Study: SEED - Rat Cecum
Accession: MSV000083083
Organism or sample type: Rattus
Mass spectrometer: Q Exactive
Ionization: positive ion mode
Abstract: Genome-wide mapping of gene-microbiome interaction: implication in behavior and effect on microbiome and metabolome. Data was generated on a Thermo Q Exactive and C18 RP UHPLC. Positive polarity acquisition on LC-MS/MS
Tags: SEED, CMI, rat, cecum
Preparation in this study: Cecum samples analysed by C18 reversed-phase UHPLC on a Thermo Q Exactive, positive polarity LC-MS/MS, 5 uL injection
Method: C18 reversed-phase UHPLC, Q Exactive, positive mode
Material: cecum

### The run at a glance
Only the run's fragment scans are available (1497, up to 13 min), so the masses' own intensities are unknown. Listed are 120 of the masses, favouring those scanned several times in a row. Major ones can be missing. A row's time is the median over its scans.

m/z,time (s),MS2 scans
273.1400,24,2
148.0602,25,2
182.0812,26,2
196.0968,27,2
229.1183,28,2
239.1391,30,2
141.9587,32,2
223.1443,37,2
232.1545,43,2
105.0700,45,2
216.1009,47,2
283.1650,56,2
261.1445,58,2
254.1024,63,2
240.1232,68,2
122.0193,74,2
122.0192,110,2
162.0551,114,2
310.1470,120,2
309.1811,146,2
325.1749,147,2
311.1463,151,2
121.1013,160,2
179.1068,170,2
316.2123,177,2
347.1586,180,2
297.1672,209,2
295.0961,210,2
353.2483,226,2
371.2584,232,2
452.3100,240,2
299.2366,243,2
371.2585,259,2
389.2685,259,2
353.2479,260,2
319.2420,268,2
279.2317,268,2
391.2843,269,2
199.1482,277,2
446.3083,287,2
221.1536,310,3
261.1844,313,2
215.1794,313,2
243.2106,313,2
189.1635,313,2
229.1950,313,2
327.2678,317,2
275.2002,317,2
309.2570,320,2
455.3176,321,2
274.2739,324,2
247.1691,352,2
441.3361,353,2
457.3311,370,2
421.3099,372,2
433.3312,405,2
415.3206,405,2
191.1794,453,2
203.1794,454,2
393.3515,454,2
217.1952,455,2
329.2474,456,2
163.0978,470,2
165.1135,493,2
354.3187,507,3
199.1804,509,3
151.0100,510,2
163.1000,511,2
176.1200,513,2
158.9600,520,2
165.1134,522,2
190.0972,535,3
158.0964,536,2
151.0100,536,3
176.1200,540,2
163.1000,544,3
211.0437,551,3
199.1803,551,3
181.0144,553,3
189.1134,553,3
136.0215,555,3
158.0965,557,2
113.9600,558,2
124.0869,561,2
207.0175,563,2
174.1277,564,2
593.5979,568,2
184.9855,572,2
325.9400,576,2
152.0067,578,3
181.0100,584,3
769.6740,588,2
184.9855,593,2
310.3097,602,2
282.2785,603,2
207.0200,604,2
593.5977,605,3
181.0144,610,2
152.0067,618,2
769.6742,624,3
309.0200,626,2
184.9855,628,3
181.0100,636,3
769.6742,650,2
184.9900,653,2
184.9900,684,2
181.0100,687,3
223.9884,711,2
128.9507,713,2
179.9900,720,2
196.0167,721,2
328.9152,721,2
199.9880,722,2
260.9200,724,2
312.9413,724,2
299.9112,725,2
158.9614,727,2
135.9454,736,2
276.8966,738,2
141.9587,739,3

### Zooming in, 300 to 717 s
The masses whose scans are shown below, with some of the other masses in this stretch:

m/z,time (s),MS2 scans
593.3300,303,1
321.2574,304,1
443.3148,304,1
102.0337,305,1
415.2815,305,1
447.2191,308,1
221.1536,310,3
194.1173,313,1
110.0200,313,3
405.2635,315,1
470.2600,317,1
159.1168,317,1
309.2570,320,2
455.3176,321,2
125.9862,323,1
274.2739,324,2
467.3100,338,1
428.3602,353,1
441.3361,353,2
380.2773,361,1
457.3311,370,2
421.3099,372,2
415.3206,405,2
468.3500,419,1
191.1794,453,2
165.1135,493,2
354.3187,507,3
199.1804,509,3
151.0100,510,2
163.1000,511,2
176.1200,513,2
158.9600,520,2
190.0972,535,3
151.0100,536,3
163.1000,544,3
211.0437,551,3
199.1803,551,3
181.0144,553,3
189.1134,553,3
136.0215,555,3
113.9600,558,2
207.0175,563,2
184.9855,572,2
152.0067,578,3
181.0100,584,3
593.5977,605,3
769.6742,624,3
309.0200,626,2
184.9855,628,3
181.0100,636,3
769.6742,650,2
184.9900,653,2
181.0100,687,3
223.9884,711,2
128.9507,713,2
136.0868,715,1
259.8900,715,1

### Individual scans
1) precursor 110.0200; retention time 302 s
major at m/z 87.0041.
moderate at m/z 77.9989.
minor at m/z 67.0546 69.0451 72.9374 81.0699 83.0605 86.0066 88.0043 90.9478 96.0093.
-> Reads as inorganic or metal-containing ion. This scan alone may not settle the call. (p = 0.90)

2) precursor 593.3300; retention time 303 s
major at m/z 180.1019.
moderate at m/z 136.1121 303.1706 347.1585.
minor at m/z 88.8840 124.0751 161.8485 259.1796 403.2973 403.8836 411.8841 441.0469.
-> [M+H]+ of C33H44N4O6; best candidate, uncertain: Urobilinogen, CCC1=C(C)C(Cc2[nH]c(Cc3[nH]c(CC4NC(=O)C(C)=C4CC)c(C)c3CCC(=O)O)c(CCC(=O)O)c2C)NC1=O. (p = 0.57). Class: Tetrapyrroles and derivatives.
Fragment ions:
  303.1706 C17H23N2O3+
  259.1796 C16H23N2O+
  180.1019 C10H14NO2+
  136.1121 C9H14N+
  124.0751 C7H10NO+
Structure candidates for C33H44N4O6 [M+H]+, most likely first:
  Urobilinogen, CCC1=C(C)C(Cc2[nH]c(Cc3[nH]c(CC4NC(=O)C(C)=C4CC)c(C)c3CCC(=O)O)c(CCC(=O)O)c2C)NC1=O 57%
  CCC1=C(C)C(Cc2[nH]c(Cc3[nH]c(CC4NC(=O)C(CC)=C4C)c(C)c3CCC(=O)O)c(CCC(=O)O)c2C)NC1=O 8%
  something else 35%

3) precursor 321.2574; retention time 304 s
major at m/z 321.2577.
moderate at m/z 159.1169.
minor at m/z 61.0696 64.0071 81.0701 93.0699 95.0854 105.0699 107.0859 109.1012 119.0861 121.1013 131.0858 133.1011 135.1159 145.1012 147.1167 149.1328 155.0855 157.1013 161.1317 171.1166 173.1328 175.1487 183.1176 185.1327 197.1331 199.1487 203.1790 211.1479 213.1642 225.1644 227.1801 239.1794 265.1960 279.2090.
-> Best ion formula, uncertain: C24H33+. This scan alone may not settle the call. (p = 0.74).
Fragment ions:
  321.2577 C24H33+ precursor
  265.1960 C20H25+ (C4H8 lost)
  239.1794 C18H23+ (C6H10 lost)
  227.1801 C17H23+ (C7H10 lost)
  225.1644 C17H21+ (C7H12 lost)
  213.1642 C16H21+
  211.1479 C16H19+
  203.1790 C15H23+
  199.1487 C15H19+
  197.1331 C15H17+
  185.1327 C14H17+
  183.1176 C14H15+
  175.1487 C13H19+
  173.1328 C13H17+
  171.1166 C13H15+
  161.1317 C12H17+
  159.1169 C12H15+
  157.1013 C12H13+
  155.0855 C12H11+
  149.1328 C11H17+
  147.1167 C11H15+
  145.1012 C11H13+
  135.1159 C10H15+
  133.1011 C10H13+
  131.0858 C10H11+
  121.1013 C9H13+
  119.0861 C9H11+
  109.1012 C8H13+
  107.0859 C8H11+
  105.0699 C8H9+
  95.0854 C7H11+
  93.0699 C7H9+
  81.0701 C6H9+

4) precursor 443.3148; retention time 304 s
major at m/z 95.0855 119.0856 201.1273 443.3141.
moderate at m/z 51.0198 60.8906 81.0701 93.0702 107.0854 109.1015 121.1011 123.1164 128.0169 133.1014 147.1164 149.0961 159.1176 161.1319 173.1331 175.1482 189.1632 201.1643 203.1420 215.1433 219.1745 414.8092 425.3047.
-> C28H43O4+; most likely C28H42O4 as [M+H]+. No structure assigned. (p = 0.81).
Fragment ions:
  443.3141 C28H43O4+ precursor
  425.3047 C28H41O3+ (H2O lost)
  219.1745 C15H23O+
  215.1433 C15H19O+
  201.1643 C15H21+
  201.1273 C14H17O+
  189.1632 C14H21+
  175.1482 C13H19+
  173.1331 C13H17+
  161.1319 C12H17+
  159.1176 C12H15+
  149.0961 C10H13O+
  147.1164 C11H15+
  133.1014 C10H13+
  123.1164 C9H15+
  121.1011 C9H13+
  119.0856 C9H11+
  109.1015 C8H13+
  107.0854 C8H11+
  95.0855 C7H11+
  93.0702 C7H9+
  81.0701 C6H9+
Structure candidates for C28H42O4 [M+H]+, most likely first:
  Triptocalline A, CC1=C2CCC3C(C)(CCC4(C)C5CC(C)C(=O)C(O)C5(C)CCC34C)C2CC(O)C1=O 23%
  something else 77%

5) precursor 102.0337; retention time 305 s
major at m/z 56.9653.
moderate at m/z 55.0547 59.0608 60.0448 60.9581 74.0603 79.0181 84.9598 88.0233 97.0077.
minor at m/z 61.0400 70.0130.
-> No confident formula. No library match.

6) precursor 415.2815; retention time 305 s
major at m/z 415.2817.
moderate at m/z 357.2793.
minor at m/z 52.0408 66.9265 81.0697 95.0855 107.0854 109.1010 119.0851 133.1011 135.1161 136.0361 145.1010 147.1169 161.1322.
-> C24H40NaO4+; most likely C24H40O4 as [M+Na]+. No structure assigned. (p = 0.97). Class: Steroids and steroid derivatives.
Fragment ions:
  415.2817 C24H40NaO4+ precursor
  357.2793 C24H37O2+
  161.1322 C12H17+
  147.1169 C11H15+
  145.1010 C11H13+
  135.1161 C10H15+
  133.1011 C10H13+
  119.0851 C9H11+
  109.1010 C8H13+
  107.0854 C8H11+
  95.0855 C7H11+
  81.0697 C6H9+
Structure candidates for C24H40O4 [M+Na]+, most likely first:
  Avideoxycholic acid, CC(CCC(=O)O)C1C(O)CC2C3CCC4CC(O)CCC4(C)C3CCC21C 6%
  CC(CCC(=O)O)C1CCC2C3CCC4CC(O)CCC4(C)C3C(O)CC12C 6%
  11beta,12beta-Dihydroxy-5beta-cholan-24-oic Acid, CC(CCC(=O)O)C1CCC2C3CCC4CCCCC4(C)C3C(O)C(O)C12C 6%
  Deoxycholic acid, CC(CCC(=O)O)C1CCC2C3CCC4CC(O)CCC4(C)C3CC(O)C12C 5%
  Isodeoxycholic acid, CC(CCC(=O)O)C1CCC2C3C(O)CC4CCCCC4(C)C3CC(O)C12C 4%
  something else 73%

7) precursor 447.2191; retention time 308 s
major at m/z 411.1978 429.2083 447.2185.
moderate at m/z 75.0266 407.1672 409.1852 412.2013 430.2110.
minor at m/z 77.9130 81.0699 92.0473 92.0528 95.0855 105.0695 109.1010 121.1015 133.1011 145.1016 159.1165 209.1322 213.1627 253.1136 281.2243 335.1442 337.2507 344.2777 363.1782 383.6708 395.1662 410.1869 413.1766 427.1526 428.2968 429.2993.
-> Mass differences fit H2O to 429.2083, 2 H2O to 411.1978. Small ions: 81.0699 C6H9+. Formula candidates: C25H35O5S+, score 0.21. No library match.

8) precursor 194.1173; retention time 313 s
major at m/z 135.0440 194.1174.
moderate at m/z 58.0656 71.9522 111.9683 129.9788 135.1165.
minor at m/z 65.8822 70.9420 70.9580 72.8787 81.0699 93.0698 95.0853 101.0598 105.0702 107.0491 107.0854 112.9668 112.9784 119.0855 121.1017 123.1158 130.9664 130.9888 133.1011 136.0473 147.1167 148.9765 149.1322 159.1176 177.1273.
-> C11H16NO2+; most likely C11H16NO2 as [M]+. No structure assigned. (p = 0.79).
Fragment ions:
  194.1174 C11H16NO2+ precursor
  135.1165 C10H15+ (CHNO2 lost)
  135.0440 C8H7O2+ (C3H9N lost)
  133.1011 C10H13+ (CH3NO2 lost)
  107.0854 C8H11+ (C3H5NO2 lost)
  93.0698 C7H9+
  81.0699 C6H9+
  58.0656 C3H8N+
Structure candidates for C11H16NO2 [M]+, most likely first:
  (4-carboxyphenyl)methyl-trimethylazanium, C[N+](C)(C)Cc1ccc(C(=O)O)cc1 48%
  (3-carboxyphenyl)methyl-trimethylazanium, C[N+](C)(C)Cc1cccc(C(=O)O)c1 3%
  something else 49%

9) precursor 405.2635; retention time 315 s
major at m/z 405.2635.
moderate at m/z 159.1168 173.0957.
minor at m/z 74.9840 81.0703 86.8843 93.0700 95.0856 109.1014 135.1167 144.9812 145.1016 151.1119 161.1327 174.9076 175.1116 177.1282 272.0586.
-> Tentatively 6,7-diketolithocholic acid, CC(CCC(=O)O)C1CCC2C3C(=O)C(=O)C4CC(O)CCC4(C)C3CCC12C or a related isomer (C24H36O5, [M+H]+). (p = 0.58).
Fragment ions:
  405.2635 C24H37O5+ precursor
  177.1282 C12H17O+
  175.1116 C12H15O+
  173.0957 C12H13O+
  161.1327 C12H17+
  159.1168 C12H15+
  151.1119 C10H15O+
  145.1016 C11H13+
  135.1167 C10H15+
  109.1014 C8H13+
  95.0856 C7H11+
  93.0700 C7H9+
  81.0703 C6H9+
Structure candidates for C24H36O5 [M+H]+, most likely first:
  6,7-diketolithocholic acid, CC(CCC(=O)O)C1CCC2C3C(=O)C(=O)C4CC(O)CCC4(C)C3CCC12C 14%
  2beta,3beta-Dihydroxy-6-oxo-5alpha-chol-7-en-24-oic acid, CC(CCC(=O)O)C1CCC2C3=CC(=O)C4CC(O)C(O)CC4(C)C3CCC21C 14%
  CC(CCC(=O)O)C1CCC2C3CCC4CC(O)C(=O)C(=O)C4(C)C3CCC12C 6%
  something else 66%

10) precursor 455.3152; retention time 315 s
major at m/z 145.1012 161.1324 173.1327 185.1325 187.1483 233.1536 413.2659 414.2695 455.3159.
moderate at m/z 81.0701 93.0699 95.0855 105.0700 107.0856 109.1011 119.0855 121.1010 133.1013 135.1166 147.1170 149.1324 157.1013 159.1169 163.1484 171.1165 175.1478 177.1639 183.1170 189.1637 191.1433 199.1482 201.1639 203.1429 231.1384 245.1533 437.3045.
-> Best ion formula, uncertain: C29H43O4+. (p = 0.80).
Fragment ions:
  455.3159 C29H43O4+ precursor
  437.3045 C29H41O3+ (H2O lost)
  245.1533 C16H21O2+
  233.1536 C15H21O2+
  231.1384 C15H19O2+
  203.1429 C14H19O+
  201.1639 C15H21+
  199.1482 C15H19+
  191.1433 C13H19O+
  189.1637 C14H21+
  187.1483 C14H19+
  185.1325 C14H17+
  183.1170 C14H15+
  177.1639 C13H21+
  175.1478 C13H19+
  173.1327 C13H17+
  171.1165 C13H15+
  163.1484 C12H19+
  161.1324 C12H17+
  159.1169 C12H15+
  157.1013 C12H13+
  149.1324 C11H17+
  147.1170 C11H15+
  145.1012 C11H13+
  135.1166 C10H15+
  133.1013 C10H13+
  121.1010 C9H13+
  119.0855 C9H11+
  109.1011 C8H13+
  107.0856 C8H11+
  105.0700 C8H9+
  95.0855 C7H11+
  93.0699 C7H9+
  81.0701 C6H9+

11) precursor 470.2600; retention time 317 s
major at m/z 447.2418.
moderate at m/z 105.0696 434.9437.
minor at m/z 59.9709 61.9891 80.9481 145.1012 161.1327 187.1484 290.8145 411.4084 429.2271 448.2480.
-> Small ions: 161.1327 C12H17+, 145.1012 C11H13+, 105.0696 C8H9+. No confident formula. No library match.

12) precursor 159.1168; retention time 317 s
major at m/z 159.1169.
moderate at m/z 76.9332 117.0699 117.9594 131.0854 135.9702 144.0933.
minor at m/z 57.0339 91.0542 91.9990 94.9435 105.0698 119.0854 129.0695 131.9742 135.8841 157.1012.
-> The ion is C12H15+. This scan alone may not settle the call.

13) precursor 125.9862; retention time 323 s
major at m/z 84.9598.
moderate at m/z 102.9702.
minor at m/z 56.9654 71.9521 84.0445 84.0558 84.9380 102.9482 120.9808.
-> Reads as calcium adduct ion (CaC3H4NO2+). (p = 0.65)

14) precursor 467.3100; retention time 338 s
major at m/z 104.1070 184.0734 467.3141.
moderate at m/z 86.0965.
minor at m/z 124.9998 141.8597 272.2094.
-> Small ions: 104.1070 C5H14NO+, 86.0965 C5H12N+. Possible markers: 104.1070 (choline). No confident formula. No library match.

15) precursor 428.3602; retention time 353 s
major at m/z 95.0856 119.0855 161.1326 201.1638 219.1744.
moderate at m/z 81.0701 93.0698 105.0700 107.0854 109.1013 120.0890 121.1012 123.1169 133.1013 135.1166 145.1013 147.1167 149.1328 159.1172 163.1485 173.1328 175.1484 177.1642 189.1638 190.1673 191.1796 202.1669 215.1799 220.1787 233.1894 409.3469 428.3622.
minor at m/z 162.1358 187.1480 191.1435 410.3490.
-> The ion is C29H47O2+. (p = 0.97) Class: Prenol lipids. What was isolated is the M+1 isotope of that ion.

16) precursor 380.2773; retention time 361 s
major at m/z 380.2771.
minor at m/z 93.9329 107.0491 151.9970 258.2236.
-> The ion is C20H39NNaO4+. Another ion of the same compound would help confirm this.

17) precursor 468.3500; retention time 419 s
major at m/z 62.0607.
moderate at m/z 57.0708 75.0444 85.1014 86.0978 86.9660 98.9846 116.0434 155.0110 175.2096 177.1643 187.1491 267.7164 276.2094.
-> Small ions: 85.1014 C6H13+, 75.0444 C3H7O2+. No confident formula. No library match.

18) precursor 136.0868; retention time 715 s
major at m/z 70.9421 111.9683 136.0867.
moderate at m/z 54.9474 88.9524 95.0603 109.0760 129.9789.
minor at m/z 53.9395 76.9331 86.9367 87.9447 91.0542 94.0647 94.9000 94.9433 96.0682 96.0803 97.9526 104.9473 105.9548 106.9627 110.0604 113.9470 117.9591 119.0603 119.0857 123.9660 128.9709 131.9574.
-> Best ion formula, uncertain: C7H10N3+. This scan alone may not settle the call. Some main peaks are unassigned, so the spectrum may be mixed.

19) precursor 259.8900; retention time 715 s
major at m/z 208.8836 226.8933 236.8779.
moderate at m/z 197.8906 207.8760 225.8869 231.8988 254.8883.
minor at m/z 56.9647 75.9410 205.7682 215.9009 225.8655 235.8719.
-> Reads as inorganic or metal-containing ion. (p = 0.80)

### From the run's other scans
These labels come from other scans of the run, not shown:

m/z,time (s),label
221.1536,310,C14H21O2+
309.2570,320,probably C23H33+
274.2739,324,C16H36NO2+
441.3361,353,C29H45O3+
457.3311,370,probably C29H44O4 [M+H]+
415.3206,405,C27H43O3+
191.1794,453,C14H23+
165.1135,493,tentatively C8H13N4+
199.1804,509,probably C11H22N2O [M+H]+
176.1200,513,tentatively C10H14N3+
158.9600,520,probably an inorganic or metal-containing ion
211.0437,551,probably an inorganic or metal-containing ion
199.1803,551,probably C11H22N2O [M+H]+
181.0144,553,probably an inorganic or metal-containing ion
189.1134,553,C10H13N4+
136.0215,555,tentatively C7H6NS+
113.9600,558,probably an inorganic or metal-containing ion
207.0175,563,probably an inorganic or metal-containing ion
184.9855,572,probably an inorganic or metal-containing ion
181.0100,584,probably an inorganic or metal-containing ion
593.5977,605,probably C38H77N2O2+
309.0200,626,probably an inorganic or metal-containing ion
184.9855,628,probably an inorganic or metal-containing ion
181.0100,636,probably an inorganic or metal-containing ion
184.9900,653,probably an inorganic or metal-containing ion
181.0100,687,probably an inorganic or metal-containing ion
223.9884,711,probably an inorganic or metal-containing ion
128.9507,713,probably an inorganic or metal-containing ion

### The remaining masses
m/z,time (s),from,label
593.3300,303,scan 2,"tentatively Urobilinogen, C33H44N4O6 [M+H]+"
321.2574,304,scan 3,tentatively C24H33+
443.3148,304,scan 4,probably C28H42O4 [M+H]+
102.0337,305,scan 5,not assigned
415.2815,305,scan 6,probably C24H40O4 [M+Na]+
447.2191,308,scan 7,not assigned
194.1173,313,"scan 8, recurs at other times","probably C11H16NO2 [M]+ (perhaps background, or a peak's tail)"
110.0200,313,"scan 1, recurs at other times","probably an inorganic or metal-containing ion (perhaps background, or a peak's tail)"
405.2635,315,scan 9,"tentatively 6,7-diketolithocholic acid or an isomer, C24H36O5 [M+H]+"
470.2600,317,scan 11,not assigned
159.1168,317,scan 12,probably C12H15+
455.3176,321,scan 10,tentatively C29H43O4+
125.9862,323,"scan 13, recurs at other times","probably a calcium adduct ion (perhaps background, or a peak's tail)"
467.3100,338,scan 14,not assigned
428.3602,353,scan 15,perhaps an isotope peak of C29H47O2+
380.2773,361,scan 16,probably C20H39NNaO4+
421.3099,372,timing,probably [M+H-2H2O]+ of the molecule that gives 457.3311 (C29H44O4)
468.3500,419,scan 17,not assigned
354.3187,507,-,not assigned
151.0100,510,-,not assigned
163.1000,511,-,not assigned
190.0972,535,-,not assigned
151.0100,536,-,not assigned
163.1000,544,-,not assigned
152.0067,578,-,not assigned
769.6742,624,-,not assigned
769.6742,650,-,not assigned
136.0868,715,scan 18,tentatively C7H10N3+ (the spectrum may be mixed)
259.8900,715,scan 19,probably an inorganic or metal-containing ion

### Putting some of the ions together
- At 370 s, 2 masses probably come from one molecule, C29H44O4: 457.3311 [M+H]+ and 421.3099 [M+H-2H2O]+.